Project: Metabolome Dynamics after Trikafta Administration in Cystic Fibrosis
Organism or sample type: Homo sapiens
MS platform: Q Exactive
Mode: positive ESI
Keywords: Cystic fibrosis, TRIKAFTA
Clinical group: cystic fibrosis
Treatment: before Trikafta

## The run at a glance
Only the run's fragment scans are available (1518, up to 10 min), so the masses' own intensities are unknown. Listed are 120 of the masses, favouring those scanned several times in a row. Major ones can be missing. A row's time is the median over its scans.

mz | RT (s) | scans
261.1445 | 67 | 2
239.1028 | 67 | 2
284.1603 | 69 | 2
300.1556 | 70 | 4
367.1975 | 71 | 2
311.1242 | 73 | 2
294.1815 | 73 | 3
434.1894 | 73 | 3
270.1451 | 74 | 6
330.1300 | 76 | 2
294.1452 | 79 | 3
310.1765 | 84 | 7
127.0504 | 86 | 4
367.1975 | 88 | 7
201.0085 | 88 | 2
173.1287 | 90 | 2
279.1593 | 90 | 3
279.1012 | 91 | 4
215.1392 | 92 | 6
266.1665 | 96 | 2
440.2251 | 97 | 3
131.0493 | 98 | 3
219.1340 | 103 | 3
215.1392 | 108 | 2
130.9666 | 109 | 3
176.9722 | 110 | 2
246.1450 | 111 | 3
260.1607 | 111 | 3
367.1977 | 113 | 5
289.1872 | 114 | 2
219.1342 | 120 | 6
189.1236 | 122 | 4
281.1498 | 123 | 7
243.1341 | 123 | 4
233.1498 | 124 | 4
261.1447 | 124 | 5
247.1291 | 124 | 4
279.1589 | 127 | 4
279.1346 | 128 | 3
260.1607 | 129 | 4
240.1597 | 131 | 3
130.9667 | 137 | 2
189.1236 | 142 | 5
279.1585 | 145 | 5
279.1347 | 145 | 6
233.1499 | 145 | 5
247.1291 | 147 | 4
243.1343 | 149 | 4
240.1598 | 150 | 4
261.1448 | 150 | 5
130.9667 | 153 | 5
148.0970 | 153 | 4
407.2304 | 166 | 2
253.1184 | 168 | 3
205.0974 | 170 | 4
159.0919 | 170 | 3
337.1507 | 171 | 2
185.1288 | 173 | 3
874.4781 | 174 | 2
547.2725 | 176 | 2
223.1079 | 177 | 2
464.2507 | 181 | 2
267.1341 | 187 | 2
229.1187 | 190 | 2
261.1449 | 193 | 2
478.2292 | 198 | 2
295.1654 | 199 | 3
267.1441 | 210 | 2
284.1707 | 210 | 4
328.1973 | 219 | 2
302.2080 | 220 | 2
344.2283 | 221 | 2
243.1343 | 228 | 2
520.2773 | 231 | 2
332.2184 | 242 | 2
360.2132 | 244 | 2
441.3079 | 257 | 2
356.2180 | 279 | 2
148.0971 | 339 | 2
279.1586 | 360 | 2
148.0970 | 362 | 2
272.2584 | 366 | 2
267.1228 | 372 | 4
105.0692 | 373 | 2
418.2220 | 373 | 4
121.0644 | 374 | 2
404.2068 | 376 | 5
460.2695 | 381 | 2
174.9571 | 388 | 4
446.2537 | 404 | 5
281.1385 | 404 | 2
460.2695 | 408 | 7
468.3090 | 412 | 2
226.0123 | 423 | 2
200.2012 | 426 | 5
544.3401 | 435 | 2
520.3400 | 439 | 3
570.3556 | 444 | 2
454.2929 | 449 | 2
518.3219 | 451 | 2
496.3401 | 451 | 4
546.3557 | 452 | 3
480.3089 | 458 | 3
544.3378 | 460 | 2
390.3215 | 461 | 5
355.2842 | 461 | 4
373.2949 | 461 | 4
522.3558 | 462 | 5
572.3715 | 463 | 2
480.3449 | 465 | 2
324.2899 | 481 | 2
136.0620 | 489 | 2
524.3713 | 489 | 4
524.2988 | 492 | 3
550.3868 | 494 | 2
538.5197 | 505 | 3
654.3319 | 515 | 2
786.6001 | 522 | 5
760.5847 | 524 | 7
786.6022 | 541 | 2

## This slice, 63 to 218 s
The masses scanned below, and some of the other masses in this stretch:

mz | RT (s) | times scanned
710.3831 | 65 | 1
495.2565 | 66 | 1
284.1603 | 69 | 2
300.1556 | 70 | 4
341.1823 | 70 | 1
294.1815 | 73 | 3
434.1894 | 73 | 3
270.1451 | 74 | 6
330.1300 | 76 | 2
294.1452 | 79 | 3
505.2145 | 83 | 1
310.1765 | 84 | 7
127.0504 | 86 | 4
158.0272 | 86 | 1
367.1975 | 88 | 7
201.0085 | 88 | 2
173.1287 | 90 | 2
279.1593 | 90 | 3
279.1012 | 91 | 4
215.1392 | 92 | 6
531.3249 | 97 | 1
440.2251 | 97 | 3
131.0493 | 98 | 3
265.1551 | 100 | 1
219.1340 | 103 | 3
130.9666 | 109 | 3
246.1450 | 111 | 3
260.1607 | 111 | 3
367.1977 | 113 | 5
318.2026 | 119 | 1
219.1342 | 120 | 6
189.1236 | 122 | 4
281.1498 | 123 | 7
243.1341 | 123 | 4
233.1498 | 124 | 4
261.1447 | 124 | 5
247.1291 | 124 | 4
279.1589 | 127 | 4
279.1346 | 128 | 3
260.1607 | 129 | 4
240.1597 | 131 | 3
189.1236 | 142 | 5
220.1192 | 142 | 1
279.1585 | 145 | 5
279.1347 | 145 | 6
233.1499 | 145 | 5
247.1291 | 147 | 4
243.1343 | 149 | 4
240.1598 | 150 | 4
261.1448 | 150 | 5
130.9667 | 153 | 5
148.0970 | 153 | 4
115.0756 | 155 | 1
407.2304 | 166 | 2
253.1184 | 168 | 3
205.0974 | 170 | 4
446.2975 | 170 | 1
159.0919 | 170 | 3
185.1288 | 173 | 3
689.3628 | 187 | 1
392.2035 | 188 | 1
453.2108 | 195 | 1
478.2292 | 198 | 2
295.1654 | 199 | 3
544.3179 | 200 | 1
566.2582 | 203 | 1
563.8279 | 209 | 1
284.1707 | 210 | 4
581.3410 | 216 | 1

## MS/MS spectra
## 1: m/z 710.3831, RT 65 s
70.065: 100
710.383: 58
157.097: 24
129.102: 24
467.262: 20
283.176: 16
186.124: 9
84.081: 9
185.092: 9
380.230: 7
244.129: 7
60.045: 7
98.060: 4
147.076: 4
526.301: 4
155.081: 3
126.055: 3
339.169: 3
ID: Ion C31H52N9O10+, likely [M+H]+ of C31H51N9O10; structure open. Likely class: Polypeptides.
Possible structures for C31H51N9O10 [M+H]+ (probability): NCCCCC(NC(=O)CNC(=O)C1CCCN1C(=O)C1CCCN1C(=O)C(N)CO)C(=O)N1CCCC1C(=O)NC(CCC(N)=O)C(=O)O (in silico) 0.13 | not listed 0.87
Peak assignments: 710.383 C31H52N9O10+ precursor | 467.262 C21H35N6O6+ | 283.176 C13H23N4O3+ | 244.129 C10H18N3O4+ | 186.124 C8H16N3O2+ | 185.092 C8H13N2O3+ | 157.097 C7H13N2O2+ | 129.102 C6H13N2O+ | 84.081 C5H10N+ | 70.065 C4H8N+ | 60.045 C2H6NO+

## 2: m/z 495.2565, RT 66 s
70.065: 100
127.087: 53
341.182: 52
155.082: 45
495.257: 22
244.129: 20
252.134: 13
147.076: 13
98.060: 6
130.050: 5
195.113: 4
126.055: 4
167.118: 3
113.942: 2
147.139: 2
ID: Ion C22H35N6O7+, likely [M+H]+ of C22H34N6O7; structure open. Likely class: Polypeptides.
Possible structures for C22H34N6O7 [M+H]+ (probability): NCC(=O)N1CCCC1C(=O)N1CCCC1C(=O)N1CCCC1C(=O)NC(CCC(N)=O)C(=O)O (in silico) 0.23 | not listed 0.77
Peak assignments: 495.257 C22H35N6O7+ precursor | 341.182 C15H25N4O5+ (loss of C7H10N2O2) | 252.134 C12H18N3O3+ | 244.129 C10H18N3O4+ | 155.082 C7H11N2O2+ | 147.076 C5H11N2O3+ | 130.050 C5H8NO3+ | 127.087 C6H11N2O+ | 98.060 C5H8NO+ | 70.065 C4H8N+

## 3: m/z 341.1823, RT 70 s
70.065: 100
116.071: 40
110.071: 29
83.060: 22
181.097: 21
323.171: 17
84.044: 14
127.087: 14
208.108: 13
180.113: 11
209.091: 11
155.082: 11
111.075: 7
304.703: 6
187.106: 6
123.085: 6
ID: Composition C15H25N4O5+; not identified further. Likely class: Polypeptides.
Peak assignments: 323.171 C15H23N4O4+ (loss of H2O) | 209.091 C10H13N2O3+ (loss of C5H12N2O2) | 208.108 C10H14N3O2+ (loss of C5H11NO3) | 181.097 C9H13N2O2+ (loss of C6H12N2O3) | 180.113 C9H14N3O+ (loss of C6H11NO4) | 155.082 C7H11N2O2+ (loss of C8H14N2O3) | 127.087 C6H11N2O+ | 116.071 C5H10NO2+ | 110.071 C5H8N3+ | 84.044 C4H6NO+ | 83.060 C4H7N2+ | 70.065 C4H8N+

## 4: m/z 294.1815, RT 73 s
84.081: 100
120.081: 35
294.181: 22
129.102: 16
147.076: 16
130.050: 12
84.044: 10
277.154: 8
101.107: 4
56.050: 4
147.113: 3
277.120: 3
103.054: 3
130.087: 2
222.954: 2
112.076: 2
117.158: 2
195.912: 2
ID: Ion C15H24N3O3+, likely [M+H]+ of C15H23N3O3; structure open. Likely class: Carboxylic acids and derivatives.
Possible structures for C15H23N3O3 [M+H]+ (probability): Lysylphenylalanine, NCCCCC(N)C(=O)NC(Cc1ccccc1)C(=O)O 0.47 | phenylalanyllysine, NCCCCC(NC(=O)C(N)Cc1ccccc1)C(=O)O 0.11 | not listed 0.42
Peak assignments: 294.181 C15H24N3O3+ precursor | 277.154 C15H21N2O3+ (loss of NH3) | 147.076 C5H11N2O3+ (loss of C10H13N) | 130.050 C5H8NO3+ (loss of C10H16N2) | 129.102 C6H13N2O+ (loss of C9H11NO2) | 120.081 C8H10N+ (loss of C7H14N2O3) | 84.081 C5H10N+ | 84.044 C4H6NO+

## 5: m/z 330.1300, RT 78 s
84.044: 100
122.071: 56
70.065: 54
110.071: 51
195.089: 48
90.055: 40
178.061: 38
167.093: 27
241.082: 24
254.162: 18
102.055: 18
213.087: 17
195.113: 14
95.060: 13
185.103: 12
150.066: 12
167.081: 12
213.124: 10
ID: Composition C13H20N3O7+; not identified further.
Possible structures for C13H21N3O8 [M+H-H2O]+ (probability): Glu-Glu-Ala, CC(NC(=O)C(CCC(=O)O)NC(=O)C(N)CCC(=O)O)C(=O)O 0.18 | not listed 0.82
Peak assignments: 241.082 C10H13N2O5+ (loss of C3H7NO2) | 213.124 C10H17N2O3+ (loss of C3H3NO4) | 213.087 C9H13N2O4+ (loss of C4H7NO3) | 195.113 C10H15N2O2+ (loss of C3H5NO5) | 195.089 C10H13NO3+• | 178.061 C8H8N3O2+ (loss of C5H12O5) | 167.081 C8H11N2O2+ (loss of C5H9NO5) | 150.066 C7H8N3O+ (loss of C6H12O6) | 122.071 C6H8N3+ | 110.071 C5H8N3+ | 102.055 C4H8NO2+ | 95.060 C5H7N2+ | 90.055 C3H8NO2+ | 84.044 C4H6NO+ | 70.065 C4H8N+

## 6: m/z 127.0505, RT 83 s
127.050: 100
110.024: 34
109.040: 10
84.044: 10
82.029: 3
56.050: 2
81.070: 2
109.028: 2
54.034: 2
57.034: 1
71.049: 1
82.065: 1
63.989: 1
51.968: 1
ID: Putatively Thymine (C5H6N2O2, [M+H]+): Cc1c[nH]c(=O)[nH]c1=O.
Peak assignments: 127.050 C5H7N2O2+ precursor | 110.024 C5H4NO2+ (loss of NH3) | 109.040 C5H5N2O+ (loss of H2O) | 84.044 C4H6NO+ (loss of HNCO) | 82.029 C4H4NO+ (loss of CH3NO) | 56.050 C3H6N+ (loss of C2HNO2) | 54.034 C3H4N+ (loss of C2H3NO2)

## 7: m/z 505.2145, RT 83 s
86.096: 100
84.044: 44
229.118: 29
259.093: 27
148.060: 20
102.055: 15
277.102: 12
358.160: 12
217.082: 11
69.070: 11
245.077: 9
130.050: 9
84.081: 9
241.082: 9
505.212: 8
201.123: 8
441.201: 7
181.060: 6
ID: Ion C20H33N4O11+, likely [M+H]+ of C20H32N4O11; structure open. Likely class: Polypeptides.
Possible structures for C20H32N4O11 [M+H]+ (probability): CCC(C)C(N)C(=O)NC(CC(=O)O)C(=O)NC(CCC(=O)O)C(=O)NC(CCC(=O)O)C(=O)O (in silico) 0.15 | not listed 0.85
Peak assignments: 505.212 C20H33N4O11+ precursor | 358.160 C15H24N3O7+ (loss of C5H9NO4) | 277.102 C10H17N2O7+ | 259.093 C10H15N2O6+ | 245.077 C9H13N2O6+ | 241.082 C10H13N2O5+ | 229.118 C10H17N2O4+ | 217.082 C8H13N2O5+ | 201.123 C9H17N2O3+ | 181.060 C8H9N2O3+ | 148.060 C5H10NO4+ | 130.050 C5H8NO3+ | 102.055 C4H8NO2+ | 86.096 C5H12N+ | 84.081 C5H10N+ | 84.044 C4H6NO+ | 69.070 C5H9+

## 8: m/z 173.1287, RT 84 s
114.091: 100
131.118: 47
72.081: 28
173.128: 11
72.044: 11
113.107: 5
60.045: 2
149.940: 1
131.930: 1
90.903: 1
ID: Composition C8H17N2O2+; not identified further. Likely class: Carboxylic acids and derivatives. May be an in-source fragment.
Peak assignments: 173.128 C8H17N2O2+ precursor | 131.118 C6H15N2O+ (loss of C2H2O) | 114.091 C6H12NO+ (loss of C2H5NO) | 113.107 C6H13N2+ (loss of C2H4O2) | 72.081 C4H10N+ (loss of C4H7NO2) | 72.044 C3H6NO+ (loss of C5H11NO)

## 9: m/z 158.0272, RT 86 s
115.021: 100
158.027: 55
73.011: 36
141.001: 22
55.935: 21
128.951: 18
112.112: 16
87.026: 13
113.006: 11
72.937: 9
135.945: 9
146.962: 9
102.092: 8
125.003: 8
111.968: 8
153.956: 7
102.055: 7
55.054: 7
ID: Composition C6H8NO2S+; not identified further.
Peak assignments: 158.027 C6H8NO2S+ precursor | 141.001 C6H5O2S+ (loss of NH3) | 115.021 C5H7OS+ (loss of HNCO) | 113.006 C5H5OS+ (loss of CH3NO) | 87.026 C4H7S+ (loss of C2HNO2) | 73.011 C3H5S+ (loss of C3H3NO2) | 55.054 C4H7+ (loss of C2HNO2S)

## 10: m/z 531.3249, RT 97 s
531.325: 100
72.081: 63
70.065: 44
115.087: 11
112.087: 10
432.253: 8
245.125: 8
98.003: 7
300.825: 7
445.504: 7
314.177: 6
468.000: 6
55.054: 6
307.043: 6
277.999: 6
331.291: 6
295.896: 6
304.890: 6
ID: Ion C22H43N8O7+, likely [M+H]+ of C22H42N8O7; structure open. Likely class: Carboxylic acids and derivatives.
Possible structures for C22H42N8O7 [M+H]+ (probability): CC(NC(=O)C(N)C(C)C)C(=O)NC(CCCNC(=N)N)C(=O)NC(CO)C(=O)NC(C(=O)O)C(C)C (in silico) 0.16 | not listed 0.84
Peak assignments: 531.325 C22H43N8O7+ precursor | 115.087 C5H11N2O+ | 112.087 C5H10N3+ | 72.081 C4H10N+ | 70.065 C4H8N+ | 55.054 C4H7+

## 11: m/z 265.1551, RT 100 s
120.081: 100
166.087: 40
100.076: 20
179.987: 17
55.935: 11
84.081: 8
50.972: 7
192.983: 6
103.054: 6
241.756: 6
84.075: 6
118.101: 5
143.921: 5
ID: [M+H]+ of C14H20N2O3; a weak lead is 2-(5-aminopentanoylamino)-3-phenylpropanoic acid, NCCCCC(=O)NC(Cc1ccccc1)C(=O)O or something close to it. Likely class: Carboxylic acids and derivatives.
Possible structures for C14H20N2O3 [M+H]+ (probability): 2-(5-aminopentanoylamino)-3-phenylpropanoic acid, NCCCCC(=O)NC(Cc1ccccc1)C(=O)O 0.23 | 2-(4-aminopentanoylamino)-3-phenylpropanoic acid, CC(N)CCC(=O)NC(Cc1ccccc1)C(=O)O 0.11 | 2-[(4-amino-2-methylbutanoyl)amino]-3-phenylpropanoic acid, CC(CCN)C(=O)NC(Cc1ccccc1)C(=O)O 0.04 | not listed 0.62
Peak assignments: 166.087 C9H12NO2+ (loss of C5H9NO) | 120.081 C8H10N+ (loss of C6H11NO3) | 103.054 C8H7+ (loss of C6H14N2O3) | 100.076 C5H10NO+ (loss of C9H11NO2) | 84.081 C5H10N+ (loss of C9H11NO3)

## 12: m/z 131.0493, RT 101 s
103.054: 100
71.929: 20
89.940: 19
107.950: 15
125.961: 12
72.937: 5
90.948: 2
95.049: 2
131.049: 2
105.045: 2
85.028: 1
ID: Composition C9H7O+; not identified further.
Peak assignments: 131.049 C9H7O+ precursor | 103.054 C8H7+ (loss of CO)

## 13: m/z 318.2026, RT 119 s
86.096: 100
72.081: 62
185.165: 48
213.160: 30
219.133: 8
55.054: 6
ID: Ion C14H28N3O5+, likely [M+H]+ of C14H27N3O5; structure open. Likely class: Polypeptides.
Possible structures for C14H27N3O5 [M+H]+ (probability): Val-Ile-Ser, CCC(C)C(NC(=O)C(N)C(C)C)C(=O)NC(CO)C(=O)O 0.13 | Val-Leu-Ser, CC(C)CC(NC(=O)C(N)C(C)C)C(=O)NC(CO)C(=O)O 0.06 | Ile-Val-Ser, CCC(C)C(N)C(=O)NC(C(=O)NC(CO)C(=O)O)C(C)C 0.06 | Leu-Val-Ser, CC(C)CC(N)C(=O)NC(C(=O)NC(CO)C(=O)O)C(C)C 0.03 | not listed 0.72
Peak assignments: 219.133 C9H19N2O4+ (loss of C5H9NO) | 213.160 C11H21N2O2+ (loss of C3H7NO3) | 185.165 C10H21N2O+ (loss of C4H7NO4) | 86.096 C5H12N+ | 72.081 C4H10N+ | 55.054 C4H7+

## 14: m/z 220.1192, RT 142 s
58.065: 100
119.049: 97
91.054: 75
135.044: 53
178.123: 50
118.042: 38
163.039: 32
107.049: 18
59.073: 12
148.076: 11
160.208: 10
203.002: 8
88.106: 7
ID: Neutral losses: C6H10O5 to 58.065. Low-mass fragments fit 58.065 C3H8N+.

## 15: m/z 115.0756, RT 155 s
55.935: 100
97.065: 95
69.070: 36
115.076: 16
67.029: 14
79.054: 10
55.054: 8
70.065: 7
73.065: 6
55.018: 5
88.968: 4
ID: Ion C6H11O2+, likely [M+H]+ of C6H10O2; structure open.
Possible structures for C6H10O2 [M+H]+ (probability): Hexane-2,5-dione, CC(=O)CCC(C)=O 0.23 | 5-Hexanolide, CC1CCCC(=O)O1 0.08 | 2-hydroxycyclohexan-1-one, O=C1CCCCC1O 0.07 | 3-hydroxycyclohexanone, O=C1CCCC(O)C1 0.04 | not listed 0.58
Peak assignments: 115.076 C6H11O2+ precursor | 97.065 C6H9O+ (loss of H2O) | 79.054 C6H7+ (loss of 2 H2O) | 73.065 C4H9O+ (loss of C2H2O) | 69.070 C5H9+ (loss of CH2O2) | 55.054 C4H7+ (loss of C2H4O2) | 55.018 C3H3O+ (loss of C3H8O)

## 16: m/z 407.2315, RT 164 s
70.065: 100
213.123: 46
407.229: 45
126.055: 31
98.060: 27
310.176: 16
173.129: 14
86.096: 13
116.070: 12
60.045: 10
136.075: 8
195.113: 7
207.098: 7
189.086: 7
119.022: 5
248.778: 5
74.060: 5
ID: Ion C20H31N4O5+, likely [M+H]+ of C20H30N4O5; structure open.
Possible structures for C20H30N4O5 [M+H]+ (probability): O=C(O)C1CCCN1C(=O)C1CCCN1C(=O)C1CCCN1C(=O)C1CCCN1 (in silico) 0.22 | O=C(OC(=O)C1CCCN1C(=O)C1CCCN1)C1CCCN1C(=O)C1CCCN1 0.03 | not listed 0.75
Peak assignments: 407.229 C20H31N4O5+ precursor | 310.176 C15H24N3O4+ (loss of C5H7NO) | 213.123 C10H17N2O3+ (loss of C10H14N2O2) | 207.098 C7H15N2O5+ | 195.113 C10H15N2O2+ | 173.129 C8H17N2O2+ | 136.075 C8H10NO+ | 126.055 C6H8NO2+ | 116.070 C5H10NO2+ | 98.060 C5H8NO+ | 86.096 C5H12N+ | 74.060 C3H8NO+ | 70.065 C4H8N+ | 60.045 C2H6NO+

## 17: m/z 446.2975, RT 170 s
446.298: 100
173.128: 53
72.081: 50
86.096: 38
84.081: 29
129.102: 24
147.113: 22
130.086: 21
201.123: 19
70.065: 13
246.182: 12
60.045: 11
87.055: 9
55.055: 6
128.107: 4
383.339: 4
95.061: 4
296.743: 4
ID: Ion C20H40N5O6+, likely [M+H]+ of C20H39N5O6; structure open. Likely class: Polypeptides.
Possible structures for C20H39N5O6 [M+H]+ (probability): CC(C)CC(NC(=O)C(N)CO)C(=O)NC(C(=O)NC(CCCCN)C(=O)O)C(C)C (in silico) 0.14 | CCC(C)C(NC(=O)C(N)CO)C(=O)NC(C(=O)NC(CCCCN)C(=O)O)C(C)C (in silico) 0.06 | not listed 0.80
Peak assignments: 446.298 C20H40N5O6+ precursor | 246.182 C11H24N3O3+ | 201.123 C9H17N2O3+ | 173.128 C8H17N2O2+ | 147.113 C6H15N2O2+ | 130.086 C6H12NO2+ | 129.102 C6H13N2O+ | 128.107 C7H14NO+ | 95.061 C5H7N2+ | 87.055 C3H7N2O+ | 86.096 C5H12N+ | 84.081 C5H10N+ | 72.081 C4H10N+ | 70.065 C4H8N+ | 60.045 C2H6NO+ | 55.055 C4H7+

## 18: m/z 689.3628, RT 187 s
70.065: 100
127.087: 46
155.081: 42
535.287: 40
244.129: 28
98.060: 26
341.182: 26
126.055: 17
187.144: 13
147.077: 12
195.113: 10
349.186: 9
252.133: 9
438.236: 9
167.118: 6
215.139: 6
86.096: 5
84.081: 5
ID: Ion C32H49N8O9+, likely [M+H]+ of C32H48N8O9; structure open. Likely class: Polypeptides.
Possible structures for C32H48N8O9 [M+H]+ (probability): NCC(=O)N1CCCC1C(=O)N1CCCC1C(=O)N1CCCC1C(=O)N1CCCC1C(=O)N1CCCC1C(=O)NC(CCC(N)=O)C(=O)O (in silico) 0.22 | not listed 0.78
Peak assignments: 535.287 C25H39N6O7+ (loss of C7H10N2O2) | 349.186 C16H29O8+ | 252.133 C12H18N3O3+ | 244.129 C10H18N3O4+ | 215.139 C10H19N2O3+ | 195.113 C10H15N2O2+ | 187.144 C9H19N2O2+ | 167.118 C9H15N2O+ | 155.081 C7H11N2O2+ | 147.077 C5H11N2O3+ | 127.087 C6H11N2O+ | 126.055 C6H8NO2+ | 98.060 C5H8NO+ | 86.096 C5H12N+ | 84.081 C5H10N+ | 70.065 C4H8N+

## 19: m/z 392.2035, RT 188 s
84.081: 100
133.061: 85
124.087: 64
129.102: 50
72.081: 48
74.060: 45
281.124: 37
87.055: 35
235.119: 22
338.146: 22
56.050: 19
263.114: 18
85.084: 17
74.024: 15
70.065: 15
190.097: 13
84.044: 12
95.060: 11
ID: Low-mass fragments fit 129.102 C6H13N2O+, 124.087 C6H10N3+, 95.060 C5H7N2+, 87.055 C3H7N2O+, 84.081 C5H10N+, 84.044 C4H6NO+, 74.060 C3H8NO+, 74.024 C2H4NO2+, 72.081 C4H10N+, 70.065 C4H8N+, 56.050 C3H6N+. Often a marker: 84.081 (lysine or pipecolate immonium); isomers are possible. Candidate ion formulas, none certain: C16H30N3O8+ 0.19.

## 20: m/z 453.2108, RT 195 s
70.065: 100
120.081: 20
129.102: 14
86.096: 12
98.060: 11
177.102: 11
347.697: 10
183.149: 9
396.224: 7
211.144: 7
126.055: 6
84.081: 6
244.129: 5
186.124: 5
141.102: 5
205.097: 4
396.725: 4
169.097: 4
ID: Tentative composition C19H29N6O7+. This ion alone may not settle the call.
Peak assignments: 244.129 C10H18N3O4+ | 211.144 C11H19N2O2+ | 205.097 C11H13N2O2+ | 186.124 C8H16N3O2+ | 183.149 C10H19N2O+ | 177.102 C10H13N2O+ | 169.097 C8H13N2O2+ | 141.102 C7H13N2O+ | 129.102 C6H13N2O+ | 126.055 C6H8NO2+ | 120.081 C8H10N+ | 98.060 C5H8NO+ | 86.096 C5H12N+ | 84.081 C5H10N+ | 70.065 C4H8N+

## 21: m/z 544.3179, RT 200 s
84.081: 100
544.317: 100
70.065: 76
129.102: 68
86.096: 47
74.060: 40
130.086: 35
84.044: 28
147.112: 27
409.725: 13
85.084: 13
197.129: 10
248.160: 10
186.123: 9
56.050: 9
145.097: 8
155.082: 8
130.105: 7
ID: Ion C24H43N6O8+, likely [M+H]+ of C24H42N6O8; structure open. The selected precursor is its M+1 isotope peak.

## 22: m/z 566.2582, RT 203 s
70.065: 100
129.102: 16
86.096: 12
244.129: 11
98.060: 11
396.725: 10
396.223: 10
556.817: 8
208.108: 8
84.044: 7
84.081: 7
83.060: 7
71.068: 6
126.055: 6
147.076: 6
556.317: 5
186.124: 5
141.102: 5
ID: Tentative composition C27H37N5NaO7+. This ion alone may not settle the call.
Peak assignments: 396.223 C18H30N5O5+ (loss of C9H7NaO2) | 244.129 C10H18N3O4+ | 208.108 C10H14N3O2+ | 186.124 C8H16N3O2+ | 147.076 C5H11N2O3+ | 141.102 C7H13N2O+ | 129.102 C6H13N2O+ | 126.055 C6H8NO2+ | 98.060 C5H8NO+ | 86.096 C5H12N+ | 84.081 C5H10N+ | 84.044 C4H6NO+ | 83.060 C4H7N2+ | 70.065 C4H8N+

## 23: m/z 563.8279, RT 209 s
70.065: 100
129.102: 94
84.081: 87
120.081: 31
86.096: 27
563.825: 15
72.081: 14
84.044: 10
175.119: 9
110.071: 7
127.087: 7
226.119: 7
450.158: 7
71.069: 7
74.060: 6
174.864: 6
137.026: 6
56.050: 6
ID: Low-mass fragments fit 129.102 C6H13N2O+, 127.087 C6H11N2O+, 120.081 C8H10N+, 86.096 C5H12N+, 84.081 C5H10N+, 84.044 C4H6NO+, 74.060 C3H8NO+, 72.081 C4H10N+, 70.065 C4H8N+, 56.050 C3H6N+. Often a marker: 120.081 (phenylalanine immonium), 86.096 (leucine or isoleucine immonium), 84.081 (lysine or pipecolate immonium); isomers are possible.

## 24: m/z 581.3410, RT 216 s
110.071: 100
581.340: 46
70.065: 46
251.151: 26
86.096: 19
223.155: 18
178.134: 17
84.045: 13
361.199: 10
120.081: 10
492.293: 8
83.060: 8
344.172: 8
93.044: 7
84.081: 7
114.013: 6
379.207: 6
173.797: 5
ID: Ion C26H45N8O7+, likely [M+H]+ of C26H44N8O7; structure open. Likely class: Polypeptides.
Possible structures for C26H44N8O7 [M+H]+ (probability): CC(C)CC(NC(=O)C(N)Cc1cnc[nH]1)C(=O)NC(CCC(N)=O)C(=O)NC(CC(C)C)C(=O)NC(C)C(=O)O (in silico) 0.08 | CC(C)CC(N)C(=O)NC(Cc1cnc[nH]1)C(=O)NC(CCC(N)=O)C(=O)NC(CC(C)C)C(=O)NC(C)C(=O)O (in silico) 0.04 | not listed 0.88
Peak assignments: 581.340 C26H45N8O7+ precursor | 492.293 C23H38N7O5+ (loss of C3H7NO2) | 361.199 C17H25N6O3+ | 344.172 C17H22N5O3+ | 251.151 C12H19N4O2+ | 223.155 C11H19N4O+ | 178.134 C10H16N3+ | 120.081 C8H10N+ | 110.071 C5H8N3+ | 93.044 C5H5N2+ | 86.096 C5H12N+ | 84.081 C5H10N+ | 84.045 C4H6NO+ | 83.060 C4H7N2+ | 70.065 C4H8N+

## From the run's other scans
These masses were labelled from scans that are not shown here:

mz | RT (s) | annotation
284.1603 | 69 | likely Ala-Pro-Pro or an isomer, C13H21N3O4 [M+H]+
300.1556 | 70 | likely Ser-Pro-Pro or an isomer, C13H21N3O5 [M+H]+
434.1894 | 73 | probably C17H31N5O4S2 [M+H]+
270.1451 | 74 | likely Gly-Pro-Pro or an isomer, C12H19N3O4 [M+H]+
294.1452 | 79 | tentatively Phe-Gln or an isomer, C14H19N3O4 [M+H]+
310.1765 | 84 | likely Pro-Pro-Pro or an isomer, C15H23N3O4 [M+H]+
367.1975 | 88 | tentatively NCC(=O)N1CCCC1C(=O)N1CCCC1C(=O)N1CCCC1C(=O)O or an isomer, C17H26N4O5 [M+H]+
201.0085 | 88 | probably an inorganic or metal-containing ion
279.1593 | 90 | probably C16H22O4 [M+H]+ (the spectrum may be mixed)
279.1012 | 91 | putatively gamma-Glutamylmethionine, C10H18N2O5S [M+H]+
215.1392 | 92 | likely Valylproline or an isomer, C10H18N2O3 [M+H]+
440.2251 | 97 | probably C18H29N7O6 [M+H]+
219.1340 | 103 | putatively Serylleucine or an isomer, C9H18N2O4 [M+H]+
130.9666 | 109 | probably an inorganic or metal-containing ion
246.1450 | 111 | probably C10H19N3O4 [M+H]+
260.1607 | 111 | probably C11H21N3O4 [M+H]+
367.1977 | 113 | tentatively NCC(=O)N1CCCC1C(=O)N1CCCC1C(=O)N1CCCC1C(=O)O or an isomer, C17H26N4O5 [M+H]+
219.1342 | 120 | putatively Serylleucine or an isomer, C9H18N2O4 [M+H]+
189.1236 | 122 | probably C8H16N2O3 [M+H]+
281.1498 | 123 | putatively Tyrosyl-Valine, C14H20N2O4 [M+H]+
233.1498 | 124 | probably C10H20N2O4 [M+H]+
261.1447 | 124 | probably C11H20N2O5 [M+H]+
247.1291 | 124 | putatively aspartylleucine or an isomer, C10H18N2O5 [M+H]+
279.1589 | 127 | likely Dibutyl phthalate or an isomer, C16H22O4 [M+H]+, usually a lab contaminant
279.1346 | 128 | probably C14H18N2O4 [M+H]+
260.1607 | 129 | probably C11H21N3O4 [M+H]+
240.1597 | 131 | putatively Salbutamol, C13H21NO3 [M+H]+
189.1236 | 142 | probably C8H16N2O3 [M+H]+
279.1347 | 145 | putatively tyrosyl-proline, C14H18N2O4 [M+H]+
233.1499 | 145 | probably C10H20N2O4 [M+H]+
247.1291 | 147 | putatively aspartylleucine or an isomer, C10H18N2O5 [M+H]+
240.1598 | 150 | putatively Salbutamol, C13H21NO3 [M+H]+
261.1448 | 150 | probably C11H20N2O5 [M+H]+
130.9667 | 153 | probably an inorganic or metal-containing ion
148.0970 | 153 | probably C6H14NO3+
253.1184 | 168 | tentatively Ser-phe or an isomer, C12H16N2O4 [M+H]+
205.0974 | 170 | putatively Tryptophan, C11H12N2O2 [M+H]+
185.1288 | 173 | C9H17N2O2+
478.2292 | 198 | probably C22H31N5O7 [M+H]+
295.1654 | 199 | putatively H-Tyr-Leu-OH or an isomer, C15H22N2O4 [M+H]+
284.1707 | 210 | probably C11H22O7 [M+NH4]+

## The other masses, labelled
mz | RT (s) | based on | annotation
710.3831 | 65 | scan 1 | probably C31H51N9O10 [M+H]+
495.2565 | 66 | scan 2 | probably C22H34N6O7 [M+H]+
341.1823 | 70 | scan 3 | C15H25N4O5+
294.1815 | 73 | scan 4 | probably C15H23N3O3 [M+H]+
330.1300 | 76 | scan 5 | C13H20N3O7+
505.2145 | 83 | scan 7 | probably C20H32N4O11 [M+H]+
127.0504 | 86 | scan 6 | putatively Thymine, C5H6N2O2 [M+H]+
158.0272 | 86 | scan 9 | C6H8NO2S+
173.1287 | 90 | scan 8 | C8H17N2O2+
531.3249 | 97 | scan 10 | probably C22H42N8O7 [M+H]+
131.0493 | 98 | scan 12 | C9H7O+
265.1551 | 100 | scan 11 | tentatively 2-(5-aminopentanoylamino)-3-phenylpropanoic acid or an isomer, C14H20N2O3 [M+H]+
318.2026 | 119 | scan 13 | probably C14H27N3O5 [M+H]+
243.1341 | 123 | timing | probably [M+H-H2O]+ of the molecule that gives 261.1447 (C11H20N2O5)
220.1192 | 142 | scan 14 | no label
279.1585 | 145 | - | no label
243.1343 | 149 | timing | probably [M+H-H2O]+ of the molecule that gives 261.1448 (C11H20N2O5)
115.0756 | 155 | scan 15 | probably C6H10O2 [M+H]+
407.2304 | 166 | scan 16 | probably C20H30N4O5 [M+H]+
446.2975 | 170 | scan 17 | probably C20H39N5O6 [M+H]+
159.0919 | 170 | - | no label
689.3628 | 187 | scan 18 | probably C32H48N8O9 [M+H]+
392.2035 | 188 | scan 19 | no label
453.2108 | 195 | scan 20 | tentatively C19H29N6O7+
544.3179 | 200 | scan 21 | perhaps an isotope peak of C24H43N6O8+
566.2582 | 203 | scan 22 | tentatively C27H37N5NaO7+
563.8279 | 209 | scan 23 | no label
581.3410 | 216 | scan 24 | probably C26H44N8O7 [M+H]+

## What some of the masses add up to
- At 124 s, 2 masses probably come from one molecule, C11H20N2O5: 261.1447 [M+H]+ and 243.1341 [M+H-H2O]+.
- At 150 s, 2 masses probably come from one molecule, C11H20N2O5: 261.1448 [M+H]+ and 243.1343 [M+H-H2O]+.